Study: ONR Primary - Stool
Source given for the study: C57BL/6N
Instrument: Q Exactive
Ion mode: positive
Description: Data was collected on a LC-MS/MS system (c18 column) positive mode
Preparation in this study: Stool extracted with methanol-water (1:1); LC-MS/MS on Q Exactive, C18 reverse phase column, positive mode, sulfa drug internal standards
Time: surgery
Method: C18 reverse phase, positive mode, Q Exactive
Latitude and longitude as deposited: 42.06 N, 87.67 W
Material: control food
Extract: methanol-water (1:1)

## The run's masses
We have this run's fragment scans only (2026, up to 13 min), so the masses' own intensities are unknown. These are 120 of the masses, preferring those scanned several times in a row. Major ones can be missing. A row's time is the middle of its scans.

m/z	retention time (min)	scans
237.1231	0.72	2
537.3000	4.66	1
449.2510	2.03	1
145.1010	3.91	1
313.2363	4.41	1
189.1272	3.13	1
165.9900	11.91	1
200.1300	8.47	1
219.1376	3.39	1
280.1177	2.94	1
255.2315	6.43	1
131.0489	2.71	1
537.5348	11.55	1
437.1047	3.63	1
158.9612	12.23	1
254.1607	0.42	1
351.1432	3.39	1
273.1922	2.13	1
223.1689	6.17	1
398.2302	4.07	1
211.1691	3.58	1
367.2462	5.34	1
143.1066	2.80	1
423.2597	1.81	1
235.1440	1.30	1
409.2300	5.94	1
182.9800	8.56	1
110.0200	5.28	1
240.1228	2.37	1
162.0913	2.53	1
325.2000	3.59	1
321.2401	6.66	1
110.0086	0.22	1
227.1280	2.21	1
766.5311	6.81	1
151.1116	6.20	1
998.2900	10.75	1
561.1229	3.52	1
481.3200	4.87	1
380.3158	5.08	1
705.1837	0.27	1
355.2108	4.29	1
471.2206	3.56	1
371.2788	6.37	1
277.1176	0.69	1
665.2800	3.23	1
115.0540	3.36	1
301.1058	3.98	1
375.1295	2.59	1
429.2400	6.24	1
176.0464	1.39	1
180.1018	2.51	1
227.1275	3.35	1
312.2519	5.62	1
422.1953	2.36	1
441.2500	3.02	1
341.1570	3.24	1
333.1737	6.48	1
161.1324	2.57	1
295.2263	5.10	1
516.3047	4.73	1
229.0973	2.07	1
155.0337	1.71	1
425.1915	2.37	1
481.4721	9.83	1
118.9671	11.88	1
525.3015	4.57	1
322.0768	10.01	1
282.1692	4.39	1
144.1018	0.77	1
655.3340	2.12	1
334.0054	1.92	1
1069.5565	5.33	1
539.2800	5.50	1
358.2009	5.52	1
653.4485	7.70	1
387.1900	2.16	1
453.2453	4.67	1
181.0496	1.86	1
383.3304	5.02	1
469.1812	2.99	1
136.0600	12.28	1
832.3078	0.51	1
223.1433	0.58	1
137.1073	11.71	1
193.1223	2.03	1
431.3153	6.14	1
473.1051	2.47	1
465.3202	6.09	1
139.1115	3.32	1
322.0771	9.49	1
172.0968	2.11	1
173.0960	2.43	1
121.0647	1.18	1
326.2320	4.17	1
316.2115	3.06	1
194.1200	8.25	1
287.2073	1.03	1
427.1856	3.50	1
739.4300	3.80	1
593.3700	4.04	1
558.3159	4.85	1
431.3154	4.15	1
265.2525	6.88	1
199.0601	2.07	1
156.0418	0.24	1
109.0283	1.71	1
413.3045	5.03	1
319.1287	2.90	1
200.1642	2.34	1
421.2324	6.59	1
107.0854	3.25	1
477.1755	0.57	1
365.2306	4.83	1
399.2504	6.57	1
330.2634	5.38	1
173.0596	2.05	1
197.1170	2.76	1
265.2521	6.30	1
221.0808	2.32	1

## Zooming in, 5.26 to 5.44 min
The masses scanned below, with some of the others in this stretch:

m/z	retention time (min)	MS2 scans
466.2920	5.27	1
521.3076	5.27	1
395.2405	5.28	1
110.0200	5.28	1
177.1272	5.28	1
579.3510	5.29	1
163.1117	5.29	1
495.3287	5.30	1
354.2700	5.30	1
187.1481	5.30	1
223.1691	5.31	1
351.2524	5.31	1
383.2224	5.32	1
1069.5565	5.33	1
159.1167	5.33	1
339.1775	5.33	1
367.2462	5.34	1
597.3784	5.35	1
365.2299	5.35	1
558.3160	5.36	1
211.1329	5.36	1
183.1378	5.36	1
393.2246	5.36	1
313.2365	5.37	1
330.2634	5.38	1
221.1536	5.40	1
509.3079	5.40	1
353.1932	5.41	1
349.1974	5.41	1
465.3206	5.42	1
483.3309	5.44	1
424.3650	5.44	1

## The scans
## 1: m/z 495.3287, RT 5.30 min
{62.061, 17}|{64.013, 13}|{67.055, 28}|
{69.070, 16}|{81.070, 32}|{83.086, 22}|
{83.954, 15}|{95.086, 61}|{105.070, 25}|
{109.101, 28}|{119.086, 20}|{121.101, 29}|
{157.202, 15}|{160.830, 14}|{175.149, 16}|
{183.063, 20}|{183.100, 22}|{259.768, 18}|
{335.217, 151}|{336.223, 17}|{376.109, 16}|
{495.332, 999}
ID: Fragments with one fitting formula: 121.101 C9H13+, 119.086 C9H11+, 109.101 C8H13+, 105.070 C8H9+, 95.086 C7H11+, 83.086 C6H11+, 81.070 C6H9+, 69.070 C5H9+, 67.055 C5H7+, 62.061 C2H8NO+.

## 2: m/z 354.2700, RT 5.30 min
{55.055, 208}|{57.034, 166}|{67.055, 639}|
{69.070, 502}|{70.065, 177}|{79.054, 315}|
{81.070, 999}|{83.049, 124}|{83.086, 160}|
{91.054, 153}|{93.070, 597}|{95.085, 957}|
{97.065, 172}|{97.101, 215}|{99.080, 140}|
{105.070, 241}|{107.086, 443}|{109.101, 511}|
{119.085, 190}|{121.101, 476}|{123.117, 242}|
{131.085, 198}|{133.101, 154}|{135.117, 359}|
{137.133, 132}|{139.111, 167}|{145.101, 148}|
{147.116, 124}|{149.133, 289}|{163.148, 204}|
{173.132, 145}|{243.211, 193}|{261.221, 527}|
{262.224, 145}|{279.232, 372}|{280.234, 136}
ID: Fragments with one fitting formula: 149.133 C11H17+, 147.116 C11H15+, 145.101 C11H13+, 139.111 C9H15O+, 137.133 C10H17+, 135.117 C10H15+, 133.101 C10H13+, 131.085 C10H11+, 123.117 C9H15+, 121.101 C9H13+, 119.085 C9H11+, 109.101 C8H13+, 107.086 C8H11+, 105.070 C8H9+, 99.080 C6H11O+, 97.101 C7H13+, 97.065 C6H9O+, 95.085 C7H11+, 93.070 C7H9+, 91.054 C7H7+, 83.086 C6H11+, 83.049 C5H7O+, 81.070 C6H9+, 79.054 C6H7+, 70.065 C4H8N+, 69.070 C5H9+, 67.055 C5H7+, 57.034 C3H5O+, 55.055 C4H7+.

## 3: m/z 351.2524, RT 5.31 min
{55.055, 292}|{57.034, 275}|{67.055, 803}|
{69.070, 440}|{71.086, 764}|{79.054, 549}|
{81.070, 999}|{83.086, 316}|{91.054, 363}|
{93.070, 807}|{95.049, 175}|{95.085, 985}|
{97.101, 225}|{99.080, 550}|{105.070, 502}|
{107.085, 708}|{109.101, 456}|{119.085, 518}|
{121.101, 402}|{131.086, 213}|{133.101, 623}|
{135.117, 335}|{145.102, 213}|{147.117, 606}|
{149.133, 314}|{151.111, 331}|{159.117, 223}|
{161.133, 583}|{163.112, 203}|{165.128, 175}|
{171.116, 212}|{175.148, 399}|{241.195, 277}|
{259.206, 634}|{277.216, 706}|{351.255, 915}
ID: The ion is C21H35O4+.
Peaks: m/z 55.055 C4H7+ | m/z 57.034 C3H5O+ | m/z 67.055 C5H7+ | m/z 69.070 C5H9+ | m/z 71.086 C5H11+ | m/z 79.054 C6H7+ | m/z 81.070 C6H9+ | m/z 83.086 C6H11+ | m/z 91.054 C7H7+ | m/z 93.070 C7H9+ | m/z 95.049 C6H7O+ | m/z 95.085 C7H11+ | m/z 97.101 C7H13+ | m/z 99.080 C6H11O+ | m/z 105.070 C8H9+ | m/z 107.085 C8H11+ | m/z 109.101 C8H13+ | m/z 119.085 C9H11+ | m/z 121.101 C9H13+ | m/z 131.086 C10H11+ | m/z 133.101 C10H13+ | m/z 135.117 C10H15+ | m/z 145.102 C11H13+ | m/z 147.117 C11H15+ | m/z 149.133 C11H17+ | m/z 151.111 C10H15O+ | m/z 159.117 C12H15+ (loss of C9H20O4) | m/z 161.133 C12H17+ (loss of C9H18O4) | m/z 163.112 C11H15O+ (loss of C10H20O3) | m/z 165.128 C11H17O+ (loss of C10H18O3) | m/z 171.116 C13H15+ | m/z 175.148 C13H19+ (loss of C8H16O4) | m/z 241.195 C18H25+ | m/z 259.206 C18H27O+ (loss of C3H8O3) | m/z 277.216 C18H29O2+ (loss of C3H6O2) | m/z 351.255 C21H35O4+ (precursor)

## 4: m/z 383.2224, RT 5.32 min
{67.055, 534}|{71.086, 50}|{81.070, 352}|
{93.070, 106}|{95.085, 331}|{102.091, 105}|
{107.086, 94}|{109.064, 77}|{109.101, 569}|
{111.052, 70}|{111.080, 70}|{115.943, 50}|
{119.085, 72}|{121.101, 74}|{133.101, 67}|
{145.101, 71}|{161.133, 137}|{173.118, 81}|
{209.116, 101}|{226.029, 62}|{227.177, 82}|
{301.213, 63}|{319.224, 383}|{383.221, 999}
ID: Fragments with one fitting formula: 173.118 C9H17O3+, 161.133 C12H17+, 145.101 C11H13+, 133.101 C10H13+, 121.101 C9H13+, 119.085 C9H11+, 109.101 C8H13+, 107.086 C8H11+, 102.091 C5H12NO+, 95.085 C7H11+, 93.070 C7H9+, 81.070 C6H9+, 71.086 C5H11+, 67.055 C5H7+.

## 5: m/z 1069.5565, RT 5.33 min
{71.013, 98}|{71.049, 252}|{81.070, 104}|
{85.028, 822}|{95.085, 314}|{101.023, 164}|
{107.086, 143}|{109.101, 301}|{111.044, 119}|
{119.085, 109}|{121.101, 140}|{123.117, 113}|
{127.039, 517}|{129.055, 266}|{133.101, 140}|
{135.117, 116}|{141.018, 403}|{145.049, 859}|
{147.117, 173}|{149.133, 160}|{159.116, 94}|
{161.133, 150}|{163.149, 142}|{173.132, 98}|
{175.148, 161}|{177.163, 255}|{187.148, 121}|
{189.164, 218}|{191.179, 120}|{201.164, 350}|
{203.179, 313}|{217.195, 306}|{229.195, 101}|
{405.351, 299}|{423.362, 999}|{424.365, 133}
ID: [M+H]+ of C54H84O21; probably Soyasaponin bg, CC1=C(O)C(=O)CC(OC2CC(C)(C)CC3C4=CCC5C6(C)CCC(OC7OC(C(=O)O)C(O)C(O)C7OC7OC(CO)C(O)C(O)C7OC7OC(C)C(O)C(O)C7O)C(C)(CO)C6CCC5(C)C4(C)CCC23C)O1 or a near isomer.
Structure candidates, most likely first: 0.21 Soyasaponin bg, CC1=C(O)C(=O)CC(OC2CC(C)(C)CC3C4=CCC5C6(C)CCC(OC7OC(C(=O)O)C(O)C(O)C7OC7OC(CO)C(O)C(O)C7OC7OC(C)C(O)C(O)C7O)C(C)(CO)C6CCC5(C)C4(C)CCC23C)O1 as [M+H]+ | 0.03 Primulic acid, CC1OC(OC2C(OC3CCC4(C)C(CCC5(C)C4CC=C4C6CC(C)(C)CCC6(CO)C(O)CC45C)C3(C)C)OC(C(=O)O)C(OC3OC(COC4OC(CO)C(O)C(O)C4O)C(O)C(O)C3O)C2O)C(O)C(O)C1O as [M+H-2H2O]+ | 0.76 something else
Peaks: m/z 71.013 C3H3O2+ | m/z 71.049 C4H7O+ | m/z 81.070 C6H9+ | m/z 85.028 C4H5O2+ | m/z 95.085 C7H11+ | m/z 101.023 C4H5O3+ | m/z 107.086 C8H11+ | m/z 109.101 C8H13+ | m/z 111.044 C6H7O2+ | m/z 119.085 C9H11+ | m/z 121.101 C9H13+ | m/z 123.117 C9H15+ | m/z 127.039 C6H7O3+ | m/z 129.055 C6H9O3+ | m/z 133.101 C10H13+ | m/z 135.117 C10H15+ | m/z 141.018 C6H5O4+ | m/z 145.049 C6H9O4+ | m/z 147.117 C11H15+ | m/z 149.133 C11H17+ | m/z 159.116 C12H15+ | m/z 161.133 C12H17+ | m/z 163.149 C12H19+ | m/z 173.132 C13H17+ | m/z 175.148 C13H19+ | m/z 177.163 C13H21+ | m/z 187.148 C14H19+ | m/z 189.164 C14H21+ | m/z 191.179 C14H23+ | m/z 201.164 C15H21+ | m/z 203.179 C15H23+ | m/z 217.195 C16H25+ | m/z 229.195 C17H25+ | m/z 405.351 C30H45+ | m/z 423.362 C30H47O+

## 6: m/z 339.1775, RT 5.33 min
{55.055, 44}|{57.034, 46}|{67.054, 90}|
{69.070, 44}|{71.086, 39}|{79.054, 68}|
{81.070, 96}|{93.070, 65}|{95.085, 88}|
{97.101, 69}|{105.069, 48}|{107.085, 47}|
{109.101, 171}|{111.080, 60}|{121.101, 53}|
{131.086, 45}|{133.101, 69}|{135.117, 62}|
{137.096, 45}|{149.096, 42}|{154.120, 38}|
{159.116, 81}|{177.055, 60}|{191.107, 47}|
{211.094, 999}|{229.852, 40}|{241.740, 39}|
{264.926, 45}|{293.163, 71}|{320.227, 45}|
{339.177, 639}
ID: Ranked ion formulas (unconfirmed): C16H26F3O4+, score 0.20. Fragments with one fitting formula: 159.116 C12H15+, 135.117 C10H15+, 133.101 C10H13+, 121.101 C9H13+, 111.080 C7H11O+, 109.101 C8H13+, 97.101 C7H13+, 95.085 C7H11+, 93.070 C7H9+, 81.070 C6H9+, 79.054 C6H7+, 67.054 C5H7+.

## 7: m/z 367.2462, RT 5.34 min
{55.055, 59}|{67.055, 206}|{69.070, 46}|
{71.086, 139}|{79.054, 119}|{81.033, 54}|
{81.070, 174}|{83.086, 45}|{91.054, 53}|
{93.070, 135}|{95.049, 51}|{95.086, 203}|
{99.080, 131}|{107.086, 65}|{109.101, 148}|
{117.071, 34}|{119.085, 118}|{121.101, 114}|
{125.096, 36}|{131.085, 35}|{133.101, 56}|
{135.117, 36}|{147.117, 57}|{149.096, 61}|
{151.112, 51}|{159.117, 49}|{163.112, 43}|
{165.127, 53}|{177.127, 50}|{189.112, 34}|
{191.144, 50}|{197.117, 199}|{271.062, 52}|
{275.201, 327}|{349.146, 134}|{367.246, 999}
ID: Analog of MG 18:3; mass difference +13.9793, +O -H2. Likely C21H34O5, observed as [M+H]+. Treat the relationship as a lead only.
Peaks: m/z 55.055 C4H7+ | m/z 67.055 C5H7+ | m/z 69.070 C5H9+ | m/z 79.054 C6H7+ | m/z 81.033 C5H5O+ | m/z 81.070 C6H9+ | m/z 83.086 C6H11+ | m/z 91.054 C7H7+ | m/z 93.070 C7H9+ | m/z 95.049 C6H7O+ | m/z 95.086 C7H11+ | m/z 99.080 C6H11O+ | m/z 107.086 C8H11+ | m/z 109.101 C8H13+ | m/z 117.071 C9H9+ | m/z 119.085 C9H11+ | m/z 121.101 C9H13+ | m/z 131.085 C10H11+ | m/z 133.101 C10H13+ | m/z 135.117 C10H15+ | m/z 147.117 C11H15+ | m/z 149.096 C10H13O+ | m/z 151.112 C10H15O+ | m/z 159.117 C12H15+ | m/z 163.112 C11H15O+ | m/z 177.127 C12H17O+ (loss of C9H18O4) | m/z 191.144 C13H19O+ (loss of C8H16O4) | m/z 275.201 C18H27O2+ (loss of C3H8O3) | m/z 367.246 C21H35O5+ (precursor)

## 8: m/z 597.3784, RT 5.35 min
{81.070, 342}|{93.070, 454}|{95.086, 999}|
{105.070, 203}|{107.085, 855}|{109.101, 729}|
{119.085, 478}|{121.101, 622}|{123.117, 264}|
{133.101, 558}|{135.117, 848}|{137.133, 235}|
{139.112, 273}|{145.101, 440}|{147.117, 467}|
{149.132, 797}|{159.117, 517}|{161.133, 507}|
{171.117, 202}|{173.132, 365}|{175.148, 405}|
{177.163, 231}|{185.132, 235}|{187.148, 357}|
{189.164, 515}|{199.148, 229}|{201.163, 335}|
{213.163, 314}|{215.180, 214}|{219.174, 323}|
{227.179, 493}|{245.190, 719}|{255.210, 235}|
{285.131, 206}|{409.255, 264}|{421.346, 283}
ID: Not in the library, but it fragments like a known compound (CC(=O)OCC1(C)C(OC(C)=O)CCC2(C)CC3CCC4C(=CC(=O)C5C(C)(C)C(OC(C)=O)CCC45C)CC3(C)CC21) offset by -2.0157 = -H2. So [M+H]+ of C36H52O7. Probably two fewer hydrogens (one more ring or double bond); the site is not known. The link is tentative.
Peaks: m/z 81.070 C6H9+ | m/z 93.070 C7H9+ | m/z 95.086 C7H11+ | m/z 105.070 C8H9+ | m/z 107.085 C8H11+ | m/z 109.101 C8H13+ | m/z 119.085 C9H11+ | m/z 121.101 C9H13+ | m/z 123.117 C9H15+ | m/z 133.101 C10H13+ | m/z 135.117 C10H15+ | m/z 137.133 C10H17+ | m/z 145.101 C11H13+ | m/z 147.117 C11H15+ | m/z 149.132 C11H17+ | m/z 159.117 C12H15+ | m/z 161.133 C12H17+ | m/z 171.117 C13H15+ | m/z 173.132 C13H17+ | m/z 175.148 C13H19+ | m/z 177.163 C13H21+ | m/z 185.132 C14H17+ | m/z 187.148 C14H19+ | m/z 189.164 C14H21+ | m/z 199.148 C15H19+ | m/z 201.163 C15H21+ | m/z 213.163 C16H21+ | m/z 215.180 C16H23+ | m/z 219.174 C15H23O+ | m/z 227.179 C17H23+ | m/z 245.190 C17H25O+ | m/z 255.210 C19H27+ | m/z 421.346 C30H45O+ (loss of C6H8O6)

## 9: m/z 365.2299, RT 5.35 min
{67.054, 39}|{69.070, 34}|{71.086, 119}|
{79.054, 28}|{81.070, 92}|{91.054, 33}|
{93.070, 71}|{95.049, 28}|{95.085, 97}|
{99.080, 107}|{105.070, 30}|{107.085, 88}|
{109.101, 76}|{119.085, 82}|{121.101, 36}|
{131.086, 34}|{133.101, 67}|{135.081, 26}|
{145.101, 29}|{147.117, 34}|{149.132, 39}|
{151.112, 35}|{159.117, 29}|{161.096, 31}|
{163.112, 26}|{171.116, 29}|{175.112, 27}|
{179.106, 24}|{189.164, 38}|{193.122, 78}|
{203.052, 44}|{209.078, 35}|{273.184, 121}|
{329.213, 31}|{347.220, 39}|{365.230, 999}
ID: Tentative composition C21H33O5+. A better scan would help confirm this.
Peaks: m/z 67.054 C5H7+ | m/z 69.070 C5H9+ | m/z 71.086 C5H11+ | m/z 79.054 C6H7+ | m/z 81.070 C6H9+ | m/z 91.054 C7H7+ | m/z 93.070 C7H9+ | m/z 95.049 C6H7O+ | m/z 95.085 C7H11+ | m/z 99.080 C6H11O+ | m/z 105.070 C8H9+ | m/z 107.085 C8H11+ | m/z 109.101 C8H13+ | m/z 119.085 C9H11+ | m/z 121.101 C9H13+ | m/z 131.086 C10H11+ | m/z 133.101 C10H13+ | m/z 135.081 C9H11O+ | m/z 145.101 C11H13+ | m/z 147.117 C11H15+ | m/z 149.132 C11H17+ | m/z 151.112 C10H15O+ | m/z 159.117 C12H15+ | m/z 161.096 C11H13O+ | m/z 163.112 C11H15O+ | m/z 171.116 C13H15+ (loss of C8H18O5) | m/z 175.112 C12H15O+ (loss of C9H18O4) | m/z 179.106 C11H15O2+ (loss of C10H18O3) | m/z 189.164 C14H21+ (loss of C7H12O5) | m/z 193.122 C12H17O2+ (loss of C9H16O3) | m/z 273.184 C18H25O2+ (loss of C3H8O3) | m/z 347.220 C21H31O4+ (loss of H2O) | m/z 365.230 C21H33O5+ (precursor)

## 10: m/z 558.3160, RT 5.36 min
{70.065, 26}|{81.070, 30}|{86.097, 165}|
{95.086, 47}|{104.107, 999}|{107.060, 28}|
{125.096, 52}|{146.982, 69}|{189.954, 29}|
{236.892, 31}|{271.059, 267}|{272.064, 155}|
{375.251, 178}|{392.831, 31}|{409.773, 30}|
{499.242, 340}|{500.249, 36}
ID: Likely formula C26H50NO8P ([M+Na]+, ion C26H50NNaO8P+). Class: Glycerophospholipids.
Peaks: m/z 86.097 C5H12N+ | m/z 95.086 C7H11+ | m/z 104.107 C5H14NO+ | m/z 125.096 C8H13O+ | m/z 146.982 C2H5NaO4P+ | m/z 499.242 C23H41NaO8P+ (loss of C3H9N)

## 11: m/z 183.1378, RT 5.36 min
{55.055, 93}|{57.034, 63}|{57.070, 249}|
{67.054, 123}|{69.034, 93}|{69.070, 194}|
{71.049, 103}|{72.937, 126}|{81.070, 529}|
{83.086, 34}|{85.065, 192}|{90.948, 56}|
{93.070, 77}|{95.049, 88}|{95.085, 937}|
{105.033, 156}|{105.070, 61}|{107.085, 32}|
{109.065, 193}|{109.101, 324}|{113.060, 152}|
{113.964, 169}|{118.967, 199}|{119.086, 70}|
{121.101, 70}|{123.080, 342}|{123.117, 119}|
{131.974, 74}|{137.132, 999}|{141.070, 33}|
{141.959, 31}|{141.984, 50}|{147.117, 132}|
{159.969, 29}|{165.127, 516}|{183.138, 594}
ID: Likely formula C11H18O2 ([M+H]+, ion C11H19O2+).
Peaks: m/z 55.055 C4H7+ (loss of C7H12O2) | m/z 57.034 C3H5O+ (loss of C8H14O) | m/z 57.070 C4H9+ (loss of C7H10O2) | m/z 67.054 C5H7+ (loss of C6H12O2) | m/z 69.034 C4H5O+ (loss of C7H14O) | m/z 69.070 C5H9+ (loss of C6H10O2) | m/z 71.049 C4H7O+ (loss of C7H12O) | m/z 81.070 C6H9+ (loss of C5H10O2) | m/z 85.065 C5H9O+ (loss of C6H10O) | m/z 93.070 C7H9+ (loss of C4H10O2) | m/z 95.049 C6H7O+ (loss of C5H12O) | m/z 95.085 C7H11+ (loss of C4H8O2) | m/z 105.070 C8H9+ | m/z 109.065 C7H9O+ (loss of C4H10O) | m/z 109.101 C8H13+ (loss of C3H6O2) | m/z 113.060 C6H9O2+ (loss of C5H10) | m/z 119.086 C9H11+ | m/z 121.101 C9H13+ (loss of C2H6O2) | m/z 123.080 C8H11O+ (loss of C3H8O) | m/z 123.117 C9H15+ (loss of C2H4O2) | m/z 137.132 C10H17+ (loss of CH2O2) | m/z 147.117 C11H15+ (loss of 2 H2O) | m/z 165.127 C11H17O+ (loss of H2O) | m/z 183.138 C11H19O2+ (precursor)

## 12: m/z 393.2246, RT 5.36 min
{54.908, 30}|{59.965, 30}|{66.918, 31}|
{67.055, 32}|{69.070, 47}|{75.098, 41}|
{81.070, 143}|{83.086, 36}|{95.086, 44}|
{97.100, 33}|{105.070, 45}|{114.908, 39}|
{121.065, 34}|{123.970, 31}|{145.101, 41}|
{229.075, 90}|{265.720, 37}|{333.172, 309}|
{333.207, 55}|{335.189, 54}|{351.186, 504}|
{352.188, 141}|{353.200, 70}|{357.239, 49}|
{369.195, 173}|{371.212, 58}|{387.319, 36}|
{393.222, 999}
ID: Tentative composition C20H34NaO6+. Another ion of the same compound would help confirm this.

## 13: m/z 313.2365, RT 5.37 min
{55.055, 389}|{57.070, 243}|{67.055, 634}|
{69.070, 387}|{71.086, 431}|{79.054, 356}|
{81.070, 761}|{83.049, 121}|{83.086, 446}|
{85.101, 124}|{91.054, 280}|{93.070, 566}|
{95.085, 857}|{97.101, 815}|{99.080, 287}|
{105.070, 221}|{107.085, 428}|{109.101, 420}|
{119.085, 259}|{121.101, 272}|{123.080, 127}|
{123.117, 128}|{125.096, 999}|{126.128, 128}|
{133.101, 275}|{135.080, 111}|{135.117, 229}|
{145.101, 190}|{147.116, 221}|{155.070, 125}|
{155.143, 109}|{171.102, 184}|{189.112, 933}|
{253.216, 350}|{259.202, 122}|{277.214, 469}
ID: Likely formula C18H32O4 ([M+H]+, ion C18H33O4+).
Peaks: m/z 55.055 C4H7+ | m/z 57.070 C4H9+ | m/z 67.055 C5H7+ | m/z 69.070 C5H9+ | m/z 71.086 C5H11+ | m/z 79.054 C6H7+ | m/z 81.070 C6H9+ | m/z 83.049 C5H7O+ | m/z 83.086 C6H11+ | m/z 85.101 C6H13+ | m/z 91.054 C7H7+ | m/z 93.070 C7H9+ | m/z 95.085 C7H11+ | m/z 97.101 C7H13+ | m/z 99.080 C6H11O+ | m/z 105.070 C8H9+ | m/z 107.085 C8H11+ | m/z 109.101 C8H13+ | m/z 119.085 C9H11+ | m/z 121.101 C9H13+ (loss of C9H20O4) | m/z 123.080 C8H11O+ (loss of C10H22O3) | m/z 123.117 C9H15+ (loss of C9H18O4) | m/z 125.096 C8H13O+ (loss of C10H20O3) | m/z 133.101 C10H13+ | m/z 135.080 C9H11O+ | m/z 135.117 C10H15+ (loss of C8H18O4) | m/z 145.101 C11H13+ | m/z 147.116 C11H15+ | m/z 155.070 C8H11O3+ (loss of C10H22O) | m/z 155.143 C10H19O+ (loss of C8H14O3) | m/z 171.102 C9H15O3+ (loss of C9H18O) | m/z 189.112 C9H17O4+ (loss of C9H16) | m/z 253.216 C16H29O2+ (loss of C2H4O2)

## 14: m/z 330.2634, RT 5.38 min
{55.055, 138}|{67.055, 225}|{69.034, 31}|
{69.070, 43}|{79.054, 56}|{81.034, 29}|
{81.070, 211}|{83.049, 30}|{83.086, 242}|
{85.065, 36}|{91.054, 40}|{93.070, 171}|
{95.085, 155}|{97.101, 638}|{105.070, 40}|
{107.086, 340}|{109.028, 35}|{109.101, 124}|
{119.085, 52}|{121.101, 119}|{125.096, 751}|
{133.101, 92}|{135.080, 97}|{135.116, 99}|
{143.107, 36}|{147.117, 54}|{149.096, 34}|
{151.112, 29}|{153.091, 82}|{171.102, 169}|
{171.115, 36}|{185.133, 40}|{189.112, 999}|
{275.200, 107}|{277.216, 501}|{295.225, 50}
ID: Elutes with scan 13, and together they fit one molecule, C18H32O4, as [M+H]+ there and [M+NH4]+ here. So this ion is probably C18H36NO4+.
Structure candidates for C18H32O4 [M+NH4]+, most likely first: 0.49 9-[(Z)-non-2-enoxy]-9-oxononanoic acid, CCCCCCC=CCOC(=O)CCCCCCCC(=O)O | 0.51 something else
Peaks: m/z 55.055 C4H7+ | m/z 67.055 C5H7+ | m/z 69.070 C5H9+ | m/z 79.054 C6H7+ | m/z 81.070 C6H9+ | m/z 83.086 C6H11+ | m/z 91.054 C7H7+ | m/z 93.070 C7H9+ | m/z 95.085 C7H11+ | m/z 97.101 C7H13+ | m/z 105.070 C8H9+ | m/z 107.086 C8H11+ | m/z 109.101 C8H13+ | m/z 119.085 C9H11+ | m/z 121.101 C9H13+ | m/z 125.096 C8H13O+ | m/z 133.101 C10H13+ | m/z 135.080 C9H11O+ | m/z 135.116 C10H15+ | m/z 147.117 C11H15+ | m/z 153.091 C9H13O2+ | m/z 171.102 C9H15O3+ (loss of C9H21NO) | m/z 189.112 C9H17O4+ (loss of C9H19N) | m/z 277.216 C18H29O2+ (loss of 2 H2O + NH3) | m/z 295.225 C18H31O3+ (loss of H2O + NH3)

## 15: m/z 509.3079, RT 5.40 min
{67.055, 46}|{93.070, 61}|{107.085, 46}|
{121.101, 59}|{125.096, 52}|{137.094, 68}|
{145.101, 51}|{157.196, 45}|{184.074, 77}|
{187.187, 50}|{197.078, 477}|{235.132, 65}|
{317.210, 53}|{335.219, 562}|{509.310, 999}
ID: Fragments with one fitting formula: 145.101 C11H13+, 125.096 C8H13O+, 121.101 C9H13+, 107.085 C8H11+, 93.070 C7H9+, 67.055 C5H7+.

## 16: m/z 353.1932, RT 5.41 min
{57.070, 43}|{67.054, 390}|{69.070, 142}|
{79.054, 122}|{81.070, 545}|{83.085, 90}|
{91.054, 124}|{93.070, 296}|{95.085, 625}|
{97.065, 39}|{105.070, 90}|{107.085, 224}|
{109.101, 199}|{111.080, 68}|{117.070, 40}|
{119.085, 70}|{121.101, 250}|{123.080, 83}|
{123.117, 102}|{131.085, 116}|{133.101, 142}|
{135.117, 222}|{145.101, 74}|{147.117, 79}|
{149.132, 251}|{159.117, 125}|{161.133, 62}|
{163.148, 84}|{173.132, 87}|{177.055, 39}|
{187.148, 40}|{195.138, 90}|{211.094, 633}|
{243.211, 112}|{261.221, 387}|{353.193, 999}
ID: Tentative composition C17H30NaO6+. The call may need more than this one scan.
Peaks: m/z 57.070 C4H9+ | m/z 67.054 C5H7+ | m/z 69.070 C5H9+ | m/z 79.054 C6H7+ | m/z 81.070 C6H9+ | m/z 83.085 C6H11+ | m/z 91.054 C7H7+ | m/z 93.070 C7H9+ | m/z 95.085 C7H11+ | m/z 97.065 C6H9O+ | m/z 105.070 C8H9+ | m/z 107.085 C8H11+ | m/z 109.101 C8H13+ | m/z 111.080 C7H11O+ | m/z 117.070 C9H9+ | m/z 119.085 C9H11+ | m/z 121.101 C9H13+ | m/z 123.080 C8H11O+ | m/z 123.117 C9H15+ | m/z 131.085 C10H11+ | m/z 133.101 C10H13+ | m/z 135.117 C10H15+ | m/z 145.101 C11H13+ | m/z 147.117 C11H15+ | m/z 149.132 C11H17+ | m/z 159.117 C12H15+ | m/z 161.133 C12H17+ | m/z 163.148 C12H19+ (loss of C5H11NaO6) | m/z 173.132 C13H17+ | m/z 177.055 C10H9O3+ | m/z 187.148 C14H19+ | m/z 195.138 C12H19O2+ (loss of C5H11NaO4) | m/z 211.094 C9H16NaO4+ (loss of C8H14O2) | m/z 353.193 C17H30NaO6+ (precursor)

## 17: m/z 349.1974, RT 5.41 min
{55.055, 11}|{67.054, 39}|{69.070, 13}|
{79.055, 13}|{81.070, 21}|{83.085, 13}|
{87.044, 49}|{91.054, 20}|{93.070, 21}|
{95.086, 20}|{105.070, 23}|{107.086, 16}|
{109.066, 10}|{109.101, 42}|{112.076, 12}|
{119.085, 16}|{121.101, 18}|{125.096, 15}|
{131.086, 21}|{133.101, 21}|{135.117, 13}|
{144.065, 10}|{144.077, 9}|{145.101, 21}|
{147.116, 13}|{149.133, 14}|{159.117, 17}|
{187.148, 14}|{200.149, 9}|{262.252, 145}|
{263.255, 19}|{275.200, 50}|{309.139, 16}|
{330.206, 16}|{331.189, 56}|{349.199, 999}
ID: Tentative composition C18H30NaO5+. A better scan would help confirm this.
Peaks: m/z 55.055 C4H7+ | m/z 67.054 C5H7+ | m/z 69.070 C5H9+ | m/z 79.055 C6H7+ | m/z 81.070 C6H9+ | m/z 83.085 C6H11+ | m/z 87.044 C4H7O2+ | m/z 91.054 C7H7+ | m/z 93.070 C7H9+ | m/z 95.086 C7H11+ | m/z 105.070 C8H9+ | m/z 107.086 C8H11+ | m/z 109.066 C7H9O+ | m/z 109.101 C8H13+ | m/z 119.085 C9H11+ | m/z 121.101 C9H13+ | m/z 125.096 C8H13O+ | m/z 131.086 C10H11+ | m/z 133.101 C10H13+ | m/z 135.117 C10H15+ | m/z 145.101 C11H13+ | m/z 147.116 C11H15+ | m/z 149.133 C11H17+ | m/z 159.117 C12H15+ | m/z 187.148 C14H19+ | m/z 275.200 C18H27O2+ | m/z 349.199 C18H30NaO5+ (precursor)

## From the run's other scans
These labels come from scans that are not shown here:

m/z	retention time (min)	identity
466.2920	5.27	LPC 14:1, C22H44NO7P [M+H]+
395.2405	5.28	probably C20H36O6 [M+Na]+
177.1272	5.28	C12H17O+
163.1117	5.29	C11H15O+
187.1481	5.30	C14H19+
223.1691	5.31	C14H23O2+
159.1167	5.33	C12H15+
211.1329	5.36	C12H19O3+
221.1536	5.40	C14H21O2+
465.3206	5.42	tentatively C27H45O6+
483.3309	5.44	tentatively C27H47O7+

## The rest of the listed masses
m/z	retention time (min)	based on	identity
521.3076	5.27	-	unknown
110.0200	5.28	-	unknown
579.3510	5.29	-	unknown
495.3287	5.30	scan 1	unknown
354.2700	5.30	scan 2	unknown
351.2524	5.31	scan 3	C21H35O4+
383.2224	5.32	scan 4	unknown
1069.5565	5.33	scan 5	likely Soyasaponin bg or an isomer, C54H84O21 [M+H]+
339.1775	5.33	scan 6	unknown
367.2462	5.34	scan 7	probably C21H34O5 [M+H]+
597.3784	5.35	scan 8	probably C36H52O7 [M+H]+
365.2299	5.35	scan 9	tentatively C21H33O5+
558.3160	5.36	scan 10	probably C26H50NO8P [M+Na]+
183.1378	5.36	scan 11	probably C11H18O2 [M+H]+
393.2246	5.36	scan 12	tentatively C20H34NaO6+
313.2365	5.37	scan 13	probably C18H32O4 [M+H]+
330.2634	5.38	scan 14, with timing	probably [M+NH4]+ of the molecule that gives 313.2365 (C18H32O4)
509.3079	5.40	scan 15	unknown
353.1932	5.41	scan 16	tentatively C17H30NaO6+
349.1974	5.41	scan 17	tentatively C18H30NaO5+
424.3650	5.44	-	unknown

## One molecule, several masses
- At 5.37 min, 2 masses probably come from one molecule, C18H32O4: 313.2365 [M+H]+ and 330.2634 [M+NH4]+.